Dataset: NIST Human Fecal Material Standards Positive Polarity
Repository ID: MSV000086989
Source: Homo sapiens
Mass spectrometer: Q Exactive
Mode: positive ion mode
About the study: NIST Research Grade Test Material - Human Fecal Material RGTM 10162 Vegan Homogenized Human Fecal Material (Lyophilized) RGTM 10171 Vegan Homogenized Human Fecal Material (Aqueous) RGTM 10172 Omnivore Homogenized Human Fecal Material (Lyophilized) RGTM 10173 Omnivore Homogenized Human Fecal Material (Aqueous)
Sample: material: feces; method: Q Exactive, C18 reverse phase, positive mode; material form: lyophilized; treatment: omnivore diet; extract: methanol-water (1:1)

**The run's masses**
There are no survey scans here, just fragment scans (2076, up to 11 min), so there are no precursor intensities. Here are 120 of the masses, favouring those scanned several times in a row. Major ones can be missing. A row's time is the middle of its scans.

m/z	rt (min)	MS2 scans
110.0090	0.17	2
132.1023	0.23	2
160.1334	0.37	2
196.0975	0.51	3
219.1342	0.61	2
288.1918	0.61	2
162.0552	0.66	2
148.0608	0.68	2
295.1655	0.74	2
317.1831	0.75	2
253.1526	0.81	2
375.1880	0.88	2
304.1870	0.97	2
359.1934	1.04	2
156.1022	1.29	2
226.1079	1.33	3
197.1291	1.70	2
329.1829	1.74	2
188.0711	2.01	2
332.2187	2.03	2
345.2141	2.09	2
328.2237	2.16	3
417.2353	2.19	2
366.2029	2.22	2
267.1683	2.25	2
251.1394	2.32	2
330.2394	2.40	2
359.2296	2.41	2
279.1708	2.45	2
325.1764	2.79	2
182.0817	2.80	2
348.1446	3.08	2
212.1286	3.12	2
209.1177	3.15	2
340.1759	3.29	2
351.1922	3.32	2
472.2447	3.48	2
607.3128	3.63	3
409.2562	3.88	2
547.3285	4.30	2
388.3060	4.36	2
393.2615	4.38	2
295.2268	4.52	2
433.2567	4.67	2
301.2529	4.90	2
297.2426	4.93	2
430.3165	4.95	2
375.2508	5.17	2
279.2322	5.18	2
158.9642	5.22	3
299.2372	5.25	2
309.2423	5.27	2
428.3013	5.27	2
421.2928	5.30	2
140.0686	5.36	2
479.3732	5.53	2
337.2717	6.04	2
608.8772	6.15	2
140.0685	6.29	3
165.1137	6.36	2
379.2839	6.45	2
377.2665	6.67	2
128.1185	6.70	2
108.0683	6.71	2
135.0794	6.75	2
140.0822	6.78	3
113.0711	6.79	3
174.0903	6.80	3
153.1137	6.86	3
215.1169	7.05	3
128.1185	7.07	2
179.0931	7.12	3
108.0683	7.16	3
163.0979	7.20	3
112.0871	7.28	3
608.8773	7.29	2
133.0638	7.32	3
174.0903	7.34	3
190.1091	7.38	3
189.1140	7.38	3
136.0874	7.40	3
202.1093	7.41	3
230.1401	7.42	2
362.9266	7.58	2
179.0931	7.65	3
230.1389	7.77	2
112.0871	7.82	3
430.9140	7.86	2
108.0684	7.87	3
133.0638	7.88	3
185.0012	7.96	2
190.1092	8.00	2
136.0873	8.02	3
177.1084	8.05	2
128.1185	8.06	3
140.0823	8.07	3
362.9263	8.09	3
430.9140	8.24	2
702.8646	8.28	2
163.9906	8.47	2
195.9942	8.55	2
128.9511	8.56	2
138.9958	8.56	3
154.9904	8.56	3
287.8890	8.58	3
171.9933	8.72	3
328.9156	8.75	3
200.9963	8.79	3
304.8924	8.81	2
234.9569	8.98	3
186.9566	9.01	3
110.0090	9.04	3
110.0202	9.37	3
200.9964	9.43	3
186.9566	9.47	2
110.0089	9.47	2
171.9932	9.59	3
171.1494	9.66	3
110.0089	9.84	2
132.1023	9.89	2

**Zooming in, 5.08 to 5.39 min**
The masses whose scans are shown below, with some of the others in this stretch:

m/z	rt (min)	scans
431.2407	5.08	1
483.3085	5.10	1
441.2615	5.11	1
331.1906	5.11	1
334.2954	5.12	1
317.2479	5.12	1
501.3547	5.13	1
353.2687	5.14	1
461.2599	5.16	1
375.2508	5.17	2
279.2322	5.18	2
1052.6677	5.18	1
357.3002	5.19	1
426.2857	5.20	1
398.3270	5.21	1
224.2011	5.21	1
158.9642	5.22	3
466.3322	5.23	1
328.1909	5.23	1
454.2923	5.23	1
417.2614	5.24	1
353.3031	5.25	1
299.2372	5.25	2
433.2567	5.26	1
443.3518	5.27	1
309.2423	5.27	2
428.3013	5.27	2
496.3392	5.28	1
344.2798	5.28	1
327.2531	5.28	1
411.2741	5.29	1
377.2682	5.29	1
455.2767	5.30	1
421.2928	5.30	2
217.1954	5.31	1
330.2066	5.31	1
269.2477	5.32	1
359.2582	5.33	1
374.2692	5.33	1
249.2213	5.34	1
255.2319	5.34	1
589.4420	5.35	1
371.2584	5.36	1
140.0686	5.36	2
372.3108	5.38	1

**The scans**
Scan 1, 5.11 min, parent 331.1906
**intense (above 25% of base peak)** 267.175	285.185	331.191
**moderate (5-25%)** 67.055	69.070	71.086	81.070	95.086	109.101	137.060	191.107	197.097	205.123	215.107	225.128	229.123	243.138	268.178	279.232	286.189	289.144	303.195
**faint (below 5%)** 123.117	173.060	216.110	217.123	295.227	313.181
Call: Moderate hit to carnosol, CC(C)c1cc2c(c(O)c1O)C13CCCC(C)(C)C1CC2OC3=O; C20H26O4 as [M+H]+. The formula is firmer than the structure. Belongs to Lipids and lipid-like molecules / Prenol lipids.
Assigned peaks:
173.060: C11H9O2+
191.107: C12H15O2+
197.097: C14H13O+
205.123: C13H17O2+
215.107: C14H15O2+
217.123: C14H17O2+
225.128: C16H17O+
229.123: C15H17O2+
243.138: C16H19O2+ (loss of C4H8O2)
267.175: C19H23O+ (loss of CH2O2 + H2O)
285.185: C19H25O2+ (loss of CH2O2)
289.144: C17H21O4+ (loss of C3H6)
303.195: C19H27O3+ (loss of CO)
313.181: C20H25O3+ (loss of H2O)
331.191: precursor

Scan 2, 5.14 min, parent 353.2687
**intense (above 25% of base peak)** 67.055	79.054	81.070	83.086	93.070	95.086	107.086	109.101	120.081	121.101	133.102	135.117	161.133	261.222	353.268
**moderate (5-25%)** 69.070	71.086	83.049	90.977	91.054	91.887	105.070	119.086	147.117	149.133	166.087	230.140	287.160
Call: Level 3: C21H36O4 | [M+H]+ | MG 18:3 or isomer. The chain is known only by its carbons and double bonds.
Assigned peaks:
67.055: C5H7+
69.070: C5H9+
79.054: C6H7+
81.070: C6H9+
83.086: C6H11+
91.054: C7H7+
93.070: C7H9+
95.086: C7H11+
105.070: C8H9+
107.086: C8H11+
109.101: C8H13+
119.086: C9H11+
121.101: C9H13+
133.102: C10H13+
135.117: C10H15+
147.117: C11H15+
149.133: C11H17+
161.133: C12H17+
261.222: C18H29O+ (loss of C3H8O3)
353.268: precursor

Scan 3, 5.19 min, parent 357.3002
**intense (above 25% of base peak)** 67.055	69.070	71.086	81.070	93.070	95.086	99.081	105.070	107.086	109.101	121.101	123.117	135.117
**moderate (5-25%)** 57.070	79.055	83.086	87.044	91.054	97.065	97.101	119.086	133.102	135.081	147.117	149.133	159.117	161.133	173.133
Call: Lipid MG 18:1 (C21H40O4, [M+H]+); chains and positions are not fixed.
Assigned peaks:
57.070: C4H9+
67.055: C5H7+
69.070: C5H9+
71.086: C5H11+
79.055: C6H7+
81.070: C6H9+
83.086: C6H11+
87.044: C4H7O2+
91.054: C7H7+
93.070: C7H9+
95.086: C7H11+
97.065: C6H9O+
97.101: C7H13+
99.081: C6H11O+
105.070: C8H9+
107.086: C8H11+
109.101: C8H13+
119.086: C9H11+
121.101: C9H13+
123.117: C9H15+
133.102: C10H13+
135.081: C9H11O+
135.117: C10H15+
147.117: C11H15+
149.133: C11H17+
159.117: C12H15+
161.133: C12H17+
173.133: C13H17+

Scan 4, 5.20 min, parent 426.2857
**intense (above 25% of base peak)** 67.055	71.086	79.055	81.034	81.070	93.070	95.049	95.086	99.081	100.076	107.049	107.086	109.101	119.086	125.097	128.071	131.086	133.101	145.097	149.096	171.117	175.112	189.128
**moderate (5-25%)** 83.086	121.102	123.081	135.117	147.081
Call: Tentative composition C23H40NO6+.
Assigned peaks:
67.055: C5H7+
71.086: C5H11+
79.055: C6H7+
81.034: C5H5O+
81.070: C6H9+
83.086: C6H11+
93.070: C7H9+
95.049: C6H7O+
95.086: C7H11+
99.081: C6H11O+
107.049: C7H7O+
107.086: C8H11+
109.101: C8H13+
119.086: C9H11+
121.102: C9H13+
123.081: C8H11O+
125.097: C8H13O+
131.086: C10H11+
133.101: C10H13+
135.117: C10H15+
147.081: C10H11O+
149.096: C10H13O+
171.117: C13H15+
175.112: C12H15O+
189.128: C13H17O+

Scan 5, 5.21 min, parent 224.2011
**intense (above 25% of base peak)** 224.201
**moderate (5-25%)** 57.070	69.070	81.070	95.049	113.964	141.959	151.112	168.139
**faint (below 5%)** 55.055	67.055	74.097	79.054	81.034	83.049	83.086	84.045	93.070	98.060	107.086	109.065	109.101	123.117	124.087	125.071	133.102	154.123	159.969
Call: Tentative: Pellitorine (C14H25NO, [M+H]+), CCCCCC=CC=CC(=O)NCC(C)C, or a close isomer. (Lipids and lipid-like molecules > Fatty Acyls).
Assigned peaks:
55.055: C4H7+
57.070: C4H9+
67.055: C5H7+
69.070: C5H9+
74.097: C4H12N+
79.054: C6H7+
81.034: C5H5O+
81.070: C6H9+
83.049: C5H7O+
83.086: C6H11+
84.045: C4H6NO+
93.070: C7H9+
95.049: C6H7O+
98.060: C5H8NO+
109.065: C7H9O+
109.101: C8H13+
123.117: C9H15+
151.112: C10H15O+ (loss of C4H11N)
154.123: C9H16NO+ (loss of C5H10)
168.139: C10H18NO+ (loss of C4H8)
224.201: precursor

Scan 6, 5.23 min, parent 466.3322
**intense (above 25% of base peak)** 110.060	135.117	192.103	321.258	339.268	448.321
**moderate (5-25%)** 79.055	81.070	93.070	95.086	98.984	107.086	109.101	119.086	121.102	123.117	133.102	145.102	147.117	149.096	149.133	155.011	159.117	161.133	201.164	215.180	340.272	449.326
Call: Ion formula C30H44NO3+; adduct and structure open. Likely class: Steroids and steroid derivatives.
Assigned peaks:
79.055: C6H7+
81.070: C6H9+
93.070: C7H9+
95.086: C7H11+
107.086: C8H11+
109.101: C8H13+
110.060: C6H8NO+
119.086: C9H11+
121.102: C9H13+
123.117: C9H15+
133.102: C10H13+
135.117: C10H15+
145.102: C11H13+
147.117: C11H15+
149.096: C10H13O+
149.133: C11H17+
159.117: C12H15+
161.133: C12H17+
192.103: C11H14NO2+
201.164: C15H21+
215.180: C16H23+
321.258: C24H33+
339.268: C24H35O+
448.321: C30H42NO2+ (loss of H2O)

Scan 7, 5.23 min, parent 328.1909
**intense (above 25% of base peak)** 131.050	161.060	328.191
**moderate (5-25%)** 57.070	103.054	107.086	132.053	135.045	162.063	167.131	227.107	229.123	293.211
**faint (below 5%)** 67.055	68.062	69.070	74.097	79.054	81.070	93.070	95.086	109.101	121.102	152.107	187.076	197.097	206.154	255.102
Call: Ion formula C20H26NO3+; adduct and structure open. Likely class: Benzodioxoles.
Assigned peaks:
57.070: C4H9+
67.055: C5H7+
81.070: C6H9+
103.054: C8H7+
107.086: C8H11+
131.050: C9H7O+
135.045: C8H7O2+
161.060: C10H9O2+
227.107: C15H15O2+
229.123: C15H17O2+ (loss of C5H9NO)
328.191: precursor

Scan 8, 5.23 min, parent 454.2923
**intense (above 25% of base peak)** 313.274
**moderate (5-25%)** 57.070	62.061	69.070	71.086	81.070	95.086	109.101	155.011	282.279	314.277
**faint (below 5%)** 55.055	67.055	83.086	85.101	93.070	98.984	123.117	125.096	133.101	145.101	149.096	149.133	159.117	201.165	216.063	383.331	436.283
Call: Fragments are those of a lysophosphatidylethanolamine. Mass fits LPE 16:0, C21H44NO7P, as [M+H]+. The spectrum gives chain length, not branching or attachment site.
Assigned peaks:
57.070: C4H9+
62.061: C2H8NO+
69.070: C5H9+
71.086: C5H11+
81.070: C6H9+
83.086: C6H11+
95.086: C7H11+
98.984: H4O4P+
109.101: C8H13+
155.011: C3H8O5P+
282.279: C18H36NO+
313.274: C19H37O3+

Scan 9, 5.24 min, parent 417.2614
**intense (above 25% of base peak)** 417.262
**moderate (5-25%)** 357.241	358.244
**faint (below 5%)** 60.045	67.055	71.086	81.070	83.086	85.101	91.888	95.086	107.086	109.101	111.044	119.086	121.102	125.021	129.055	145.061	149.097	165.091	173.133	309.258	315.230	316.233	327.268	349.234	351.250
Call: Likely formula C23H38O5 ([M+Na]+, ion C23H38NaO5+).
Assigned peaks:
67.055: C5H7+
71.086: C5H11+
81.070: C6H9+
83.086: C6H11+
95.086: C7H11+
109.101: C8H13+
121.102: C9H13+
125.021: C4H6NaO3+
149.097: C10H13O+
165.091: C10H13O2+
315.230: C19H32NaO2+
357.241: C21H34NaO3+ (loss of C2H4O2)
417.262: precursor

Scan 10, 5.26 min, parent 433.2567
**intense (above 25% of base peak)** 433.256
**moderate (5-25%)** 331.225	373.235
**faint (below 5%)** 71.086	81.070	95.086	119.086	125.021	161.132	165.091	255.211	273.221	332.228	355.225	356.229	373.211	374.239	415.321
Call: Likely formula C23H38O6 ([M+Na]+, ion C23H38NaO6+).
Assigned peaks:
71.086: C5H11+
81.070: C6H9+
95.086: C7H11+
119.086: C9H11+
125.021: C4H6NaO3+
161.132: C12H17+
165.091: C10H13O2+
255.211: C19H27+
273.221: C19H29O+
331.225: C19H32NaO3+
355.225: C21H32NaO3+ (loss of C2H6O3)
373.235: C21H34NaO4+ (loss of C2H4O2)
433.256: precursor

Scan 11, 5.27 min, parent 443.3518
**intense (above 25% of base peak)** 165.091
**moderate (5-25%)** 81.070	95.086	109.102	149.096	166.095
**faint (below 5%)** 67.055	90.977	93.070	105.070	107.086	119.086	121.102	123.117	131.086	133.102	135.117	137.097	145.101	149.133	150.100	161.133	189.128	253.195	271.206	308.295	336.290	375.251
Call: Ion formula C29H47O3+; adduct and structure open. Likely class: Prenol lipids.
Assigned peaks:
81.070: C6H9+
95.086: C7H11+
109.102: C8H13+
149.096: C10H13O+
165.091: C10H13O2+
Ranked candidates:
13'-carboxy-alpha-tocopherol, Cc1c(C)c2c(c(C)c1O)CCC(C)(CCCC(C)CCCC(C)CCCC(C)C(=O)O)O2 as [M+H-H2O]+ (0.14)
CC(C)=CCCC(C)=CCCC(C)=CCCC(C)(O)CCc1c(C)c(O)c(C)c(C)c1O as [M+H]+ (0.13)
other (0.73)

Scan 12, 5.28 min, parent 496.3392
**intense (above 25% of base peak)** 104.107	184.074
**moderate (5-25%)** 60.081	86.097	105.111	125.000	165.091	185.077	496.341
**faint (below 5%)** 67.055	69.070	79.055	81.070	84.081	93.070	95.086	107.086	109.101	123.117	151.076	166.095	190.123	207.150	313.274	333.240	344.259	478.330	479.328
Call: Lipid: LPC 16:0 (C24H50NO7P, [M+H]+).
Assigned peaks:
60.081: C3H10N+
81.070: C6H9+
86.097: C5H12N+
104.107: C5H14NO+
125.000: C2H6O4P+
165.091: C10H13O2+
184.074: C5H15NO4P+
496.341: precursor

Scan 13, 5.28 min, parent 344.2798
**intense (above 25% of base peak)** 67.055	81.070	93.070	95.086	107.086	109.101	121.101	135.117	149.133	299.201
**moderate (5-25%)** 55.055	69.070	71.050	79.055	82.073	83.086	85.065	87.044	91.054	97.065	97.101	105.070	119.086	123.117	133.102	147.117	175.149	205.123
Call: Ion formula C19H38NO4+; adduct and structure open.
Assigned peaks:
55.055: C4H7+
67.055: C5H7+
69.070: C5H9+
71.050: C4H7O+
79.055: C6H7+
81.070: C6H9+
83.086: C6H11+
85.065: C5H9O+
87.044: C4H7O2+
91.054: C7H7+
93.070: C7H9+
95.086: C7H11+
97.065: C6H9O+
97.101: C7H13+
105.070: C8H9+
107.086: C8H11+
109.101: C8H13+
119.086: C9H11+
121.101: C9H13+
123.117: C9H15+
133.102: C10H13+
135.117: C10H15+
147.117: C11H15+
149.133: C11H17+
175.149: C13H19+

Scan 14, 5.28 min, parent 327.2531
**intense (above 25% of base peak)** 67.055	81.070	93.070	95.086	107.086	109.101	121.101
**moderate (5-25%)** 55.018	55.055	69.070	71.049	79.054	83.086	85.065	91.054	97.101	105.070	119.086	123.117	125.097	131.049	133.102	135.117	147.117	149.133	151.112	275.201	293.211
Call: Likely formula C19H34O4 ([M+H]+, ion C19H35O4+). Likely class: Fatty Acyls.
Assigned peaks:
55.018: C3H3O+
55.055: C4H7+
67.055: C5H7+
69.070: C5H9+
71.049: C4H7O+
79.054: C6H7+
81.070: C6H9+
83.086: C6H11+
85.065: C5H9O+
91.054: C7H7+
93.070: C7H9+
95.086: C7H11+
97.101: C7H13+
105.070: C8H9+
107.086: C8H11+
109.101: C8H13+
119.086: C9H11+
121.101: C9H13+
123.117: C9H15+
125.097: C8H13O+
131.049: C9H7O+
133.102: C10H13+
135.117: C10H15+
147.117: C11H15+
149.133: C11H17+
151.112: C10H15O+
275.201: C18H27O2+
293.211: C18H29O3+

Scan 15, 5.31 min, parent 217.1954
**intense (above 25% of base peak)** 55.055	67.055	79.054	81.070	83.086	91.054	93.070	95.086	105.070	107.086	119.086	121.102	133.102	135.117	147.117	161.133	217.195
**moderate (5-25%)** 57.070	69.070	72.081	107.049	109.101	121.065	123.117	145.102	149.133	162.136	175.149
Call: Ion formula C16H25+; adduct and structure open.
Assigned peaks:
55.055: C4H7+
57.070: C4H9+
67.055: C5H7+
69.070: C5H9+
79.054: C6H7+
81.070: C6H9+
83.086: C6H11+
91.054: C7H7+
93.070: C7H9+
95.086: C7H11+
105.070: C8H9+
107.086: C8H11+
109.101: C8H13+
119.086: C9H11+ (loss of C7H14)
121.102: C9H13+ (loss of C7H12)
123.117: C9H15+ (loss of C7H10)
133.102: C10H13+ (loss of C6H12)
135.117: C10H15+ (loss of C6H10)
145.102: C11H13+ (loss of C5H12)
147.117: C11H15+ (loss of C5H10)
149.133: C11H17+ (loss of C5H8)
161.133: C12H17+ (loss of C4H8)
175.149: C13H19+ (loss of C3H6)
217.195: precursor

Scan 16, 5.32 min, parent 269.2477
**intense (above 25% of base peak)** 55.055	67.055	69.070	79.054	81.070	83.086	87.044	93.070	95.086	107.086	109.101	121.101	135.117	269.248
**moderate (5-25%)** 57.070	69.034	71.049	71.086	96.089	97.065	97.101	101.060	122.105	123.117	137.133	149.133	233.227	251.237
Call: Ion formula C17H33O2+; adduct and structure open.
Assigned peaks:
55.055: C4H7+
57.070: C4H9+
67.055: C5H7+
69.034: C4H5O+
69.070: C5H9+
71.049: C4H7O+
71.086: C5H11+
79.054: C6H7+
81.070: C6H9+
83.086: C6H11+
87.044: C4H7O2+
93.070: C7H9+
95.086: C7H11+
97.065: C6H9O+
97.101: C7H13+
101.060: C5H9O2+
107.086: C8H11+
109.101: C8H13+
121.101: C9H13+
123.117: C9H15+
135.117: C10H15+
137.133: C10H17+
233.227: C17H29+ (loss of 2 H2O)
251.237: C17H31O+ (loss of H2O)
269.248: precursor

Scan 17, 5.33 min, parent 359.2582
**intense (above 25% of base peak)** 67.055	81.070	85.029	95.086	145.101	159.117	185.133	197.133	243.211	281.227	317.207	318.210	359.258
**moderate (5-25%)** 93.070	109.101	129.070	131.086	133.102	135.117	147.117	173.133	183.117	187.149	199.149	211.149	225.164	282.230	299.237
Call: Ion formula C23H35O3+; adduct and structure open.
Assigned peaks:
67.055: C5H7+
81.070: C6H9+
85.029: C4H5O2+
93.070: C7H9+
95.086: C7H11+
109.101: C8H13+
129.070: C10H9+
131.086: C10H11+
133.102: C10H13+
135.117: C10H15+
145.101: C11H13+
147.117: C11H15+
159.117: C12H15+
173.133: C13H17+
183.117: C14H15+
185.133: C14H17+
187.149: C14H19+
197.133: C15H17+
199.149: C15H19+
211.149: C16H19+
225.164: C17H21+
243.211: C18H27+
281.227: C21H29+ (loss of C2H6O3)
299.237: C21H31O+ (loss of C2H4O2)
359.258: precursor
Ranked candidates for C23H34O3 [M+H]+:
Pregnenolone acetate, CC(=O)OC1CCC2(C)C(=CCC3C2CCC2(C)C(C(C)=O)CCC32)C1 (0.15)
CC(=O)OC1CCC2(C)C(CCC3C2CCC24CCC(=O)C2CCC34)C1 (0.14)
C#CC1(O)CCC2(C)C(CCC3C2CCC2(C)C(OC(C)=O)CCC32)C1 (0.03)
other (0.68)

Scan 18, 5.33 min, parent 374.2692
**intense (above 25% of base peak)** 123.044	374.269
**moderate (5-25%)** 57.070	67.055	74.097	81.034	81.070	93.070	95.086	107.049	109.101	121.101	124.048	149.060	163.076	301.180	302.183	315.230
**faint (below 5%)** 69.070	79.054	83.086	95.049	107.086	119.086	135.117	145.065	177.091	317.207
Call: Ion formula C23H36NO3+; adduct and structure open. Likely class: Phenols.
Assigned peaks:
57.070: C4H9+
67.055: C5H7+
74.097: C4H12N+
81.034: C5H5O+
81.070: C6H9+
93.070: C7H9+
95.049: C6H7O+
95.086: C7H11+
107.049: C7H7O+
107.086: C8H11+
109.101: C8H13+
121.101: C9H13+
123.044: C7H7O2+
149.060: C9H9O2+
163.076: C10H11O2+
301.180: C19H25O3+ (loss of C4H11N)
374.269: precursor

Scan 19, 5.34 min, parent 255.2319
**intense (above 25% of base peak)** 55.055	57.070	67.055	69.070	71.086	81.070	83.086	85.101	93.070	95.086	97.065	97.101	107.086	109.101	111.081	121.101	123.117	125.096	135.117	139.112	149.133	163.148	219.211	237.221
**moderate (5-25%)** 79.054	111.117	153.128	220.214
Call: Ion formula C16H31O2+; adduct and structure open. Likely class: Fatty Acyls.
Assigned peaks:
55.055: C4H7+
57.070: C4H9+
67.055: C5H7+
69.070: C5H9+
71.086: C5H11+
79.054: C6H7+
81.070: C6H9+
83.086: C6H11+
85.101: C6H13+
93.070: C7H9+
95.086: C7H11+
97.065: C6H9O+
97.101: C7H13+
107.086: C8H11+
109.101: C8H13+
111.081: C7H11O+
111.117: C8H15+
121.101: C9H13+
123.117: C9H15+
125.096: C8H13O+
135.117: C10H15+
139.112: C9H15O+
153.128: C10H17O+
219.211: C16H27+ (loss of 2 H2O)
237.221: C16H29O+ (loss of H2O)

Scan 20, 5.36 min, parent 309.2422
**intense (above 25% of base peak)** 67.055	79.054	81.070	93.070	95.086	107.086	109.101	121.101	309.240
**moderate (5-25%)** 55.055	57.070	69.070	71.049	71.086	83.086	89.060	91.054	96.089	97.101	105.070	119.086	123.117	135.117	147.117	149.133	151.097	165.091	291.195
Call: Appears at about the same time as scan 14, and together they fit one molecule, C19H34O4, as [M+H]+ there and [M+H-H2O]+ here. So this ion is probably C19H33O3+.
Assigned peaks:
55.055: C4H7+
57.070: C4H9+
67.055: C5H7+
69.070: C5H9+
71.049: C4H7O+
71.086: C5H11+
79.054: C6H7+
81.070: C6H9+
83.086: C6H11+
91.054: C7H7+
93.070: C7H9+
95.086: C7H11+
97.101: C7H13+
105.070: C8H9+
107.086: C8H11+
109.101: C8H13+
119.086: C9H11+
121.101: C9H13+
123.117: C9H15+
135.117: C10H15+
147.117: C11H15+
149.133: C11H17+
165.091: C10H13O2+
309.240: precursor
Ranked candidates for C19H34O4 [M+H-H2O]+:
Avocadyne Acetate, C#CCCCCCCCCCCCC(O)CC(O)COC(C)=O (0.11)
other (0.89)

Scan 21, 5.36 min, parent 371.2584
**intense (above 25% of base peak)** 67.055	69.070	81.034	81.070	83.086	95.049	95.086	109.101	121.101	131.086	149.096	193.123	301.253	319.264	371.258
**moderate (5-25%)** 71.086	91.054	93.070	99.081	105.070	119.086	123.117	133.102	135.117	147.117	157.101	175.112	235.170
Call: Ion formula C24H35O3+; adduct and structure open.
Assigned peaks:
67.055: C5H7+
69.070: C5H9+
71.086: C5H11+
81.034: C5H5O+
81.070: C6H9+
83.086: C6H11+
91.054: C7H7+
93.070: C7H9+
95.049: C6H7O+
95.086: C7H11+
99.081: C6H11O+
105.070: C8H9+
109.101: C8H13+
119.086: C9H11+
121.101: C9H13+
123.117: C9H15+
131.086: C10H11+
133.102: C10H13+
135.117: C10H15+
147.117: C11H15+
149.096: C10H13O+
157.101: C12H13+
175.112: C12H15O+
193.123: C12H17O2+
235.170: C15H23O2+
301.253: C21H33O+ (loss of C3H2O2)
371.258: precursor

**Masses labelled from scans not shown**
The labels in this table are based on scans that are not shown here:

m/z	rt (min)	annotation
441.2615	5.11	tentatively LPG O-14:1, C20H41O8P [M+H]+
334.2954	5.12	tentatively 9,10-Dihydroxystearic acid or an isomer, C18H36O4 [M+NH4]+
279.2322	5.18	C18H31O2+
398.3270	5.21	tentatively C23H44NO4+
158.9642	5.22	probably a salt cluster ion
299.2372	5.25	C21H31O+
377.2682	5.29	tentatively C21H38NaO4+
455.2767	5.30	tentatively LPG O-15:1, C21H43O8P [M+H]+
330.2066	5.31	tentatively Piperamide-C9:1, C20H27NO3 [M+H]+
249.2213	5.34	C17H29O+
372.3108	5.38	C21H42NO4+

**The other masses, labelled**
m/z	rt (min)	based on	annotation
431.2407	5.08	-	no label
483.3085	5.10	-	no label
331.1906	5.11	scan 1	tentatively carnosol or an isomer, C20H26O4 [M+H]+
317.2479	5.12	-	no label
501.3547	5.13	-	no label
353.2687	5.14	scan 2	tentatively MG 18:3 or an isomer, C21H36O4 [M+H]+
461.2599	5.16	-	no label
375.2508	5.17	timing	probably [M+Na]+ of the molecule that gives 353.2687 (tentatively MG 18:3 or an isomer)
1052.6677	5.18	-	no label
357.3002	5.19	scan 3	MG 18:1, C21H40O4 [M+H]+
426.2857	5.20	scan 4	tentatively C23H40NO6+
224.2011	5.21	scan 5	tentatively Pellitorine or an isomer, C14H25NO [M+H]+
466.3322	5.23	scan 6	C30H44NO3+
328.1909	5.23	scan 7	C20H26NO3+
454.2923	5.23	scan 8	LPE 16:0, C21H44NO7P [M+H]+
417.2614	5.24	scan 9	probably C23H38O5 [M+Na]+
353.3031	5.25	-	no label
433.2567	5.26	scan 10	probably C23H38O6 [M+Na]+
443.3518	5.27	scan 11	C29H47O3+
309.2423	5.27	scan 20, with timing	probably [M+H-H2O]+ of the molecule that gives 327.2531 (C19H34O4)
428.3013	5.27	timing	probably [M+NH4]+ of the molecule that gives 433.2567 (C23H38O6)
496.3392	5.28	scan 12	LPC 16:0, C24H50NO7P [M+H]+
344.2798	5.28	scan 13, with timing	probably [M+NH4]+ of the molecule that gives 327.2531 (C19H34O4)
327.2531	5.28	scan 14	probably C19H34O4 [M+H]+
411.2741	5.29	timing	probably [M+H]+ of the molecule that gives 433.2567 (C23H38O6)
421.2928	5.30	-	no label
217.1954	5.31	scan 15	C16H25+
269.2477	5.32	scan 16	C17H33O2+
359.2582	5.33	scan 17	C23H35O3+
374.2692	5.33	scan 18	C23H36NO3+
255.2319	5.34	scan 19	C16H31O2+
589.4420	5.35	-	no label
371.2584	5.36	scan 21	C24H35O3+
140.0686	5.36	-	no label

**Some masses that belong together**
- At 5.14 min, 2 masses probably come from one molecule, tentatively MG 18:3 or an isomer (C21H36O4): 353.2687 [M+H]+ and 375.2508 [M+Na]+.
- At 5.26 min, 3 masses probably come from one molecule, C23H38O6: 433.2567 [M+Na]+, 411.2741 [M+H]+ and 428.3013 [M+NH4]+.
- At 5.28 min, 3 masses probably come from one molecule, C19H34O4: 327.2531 [M+H]+, 344.2798 [M+NH4]+ and 309.2423 [M+H-H2O]+.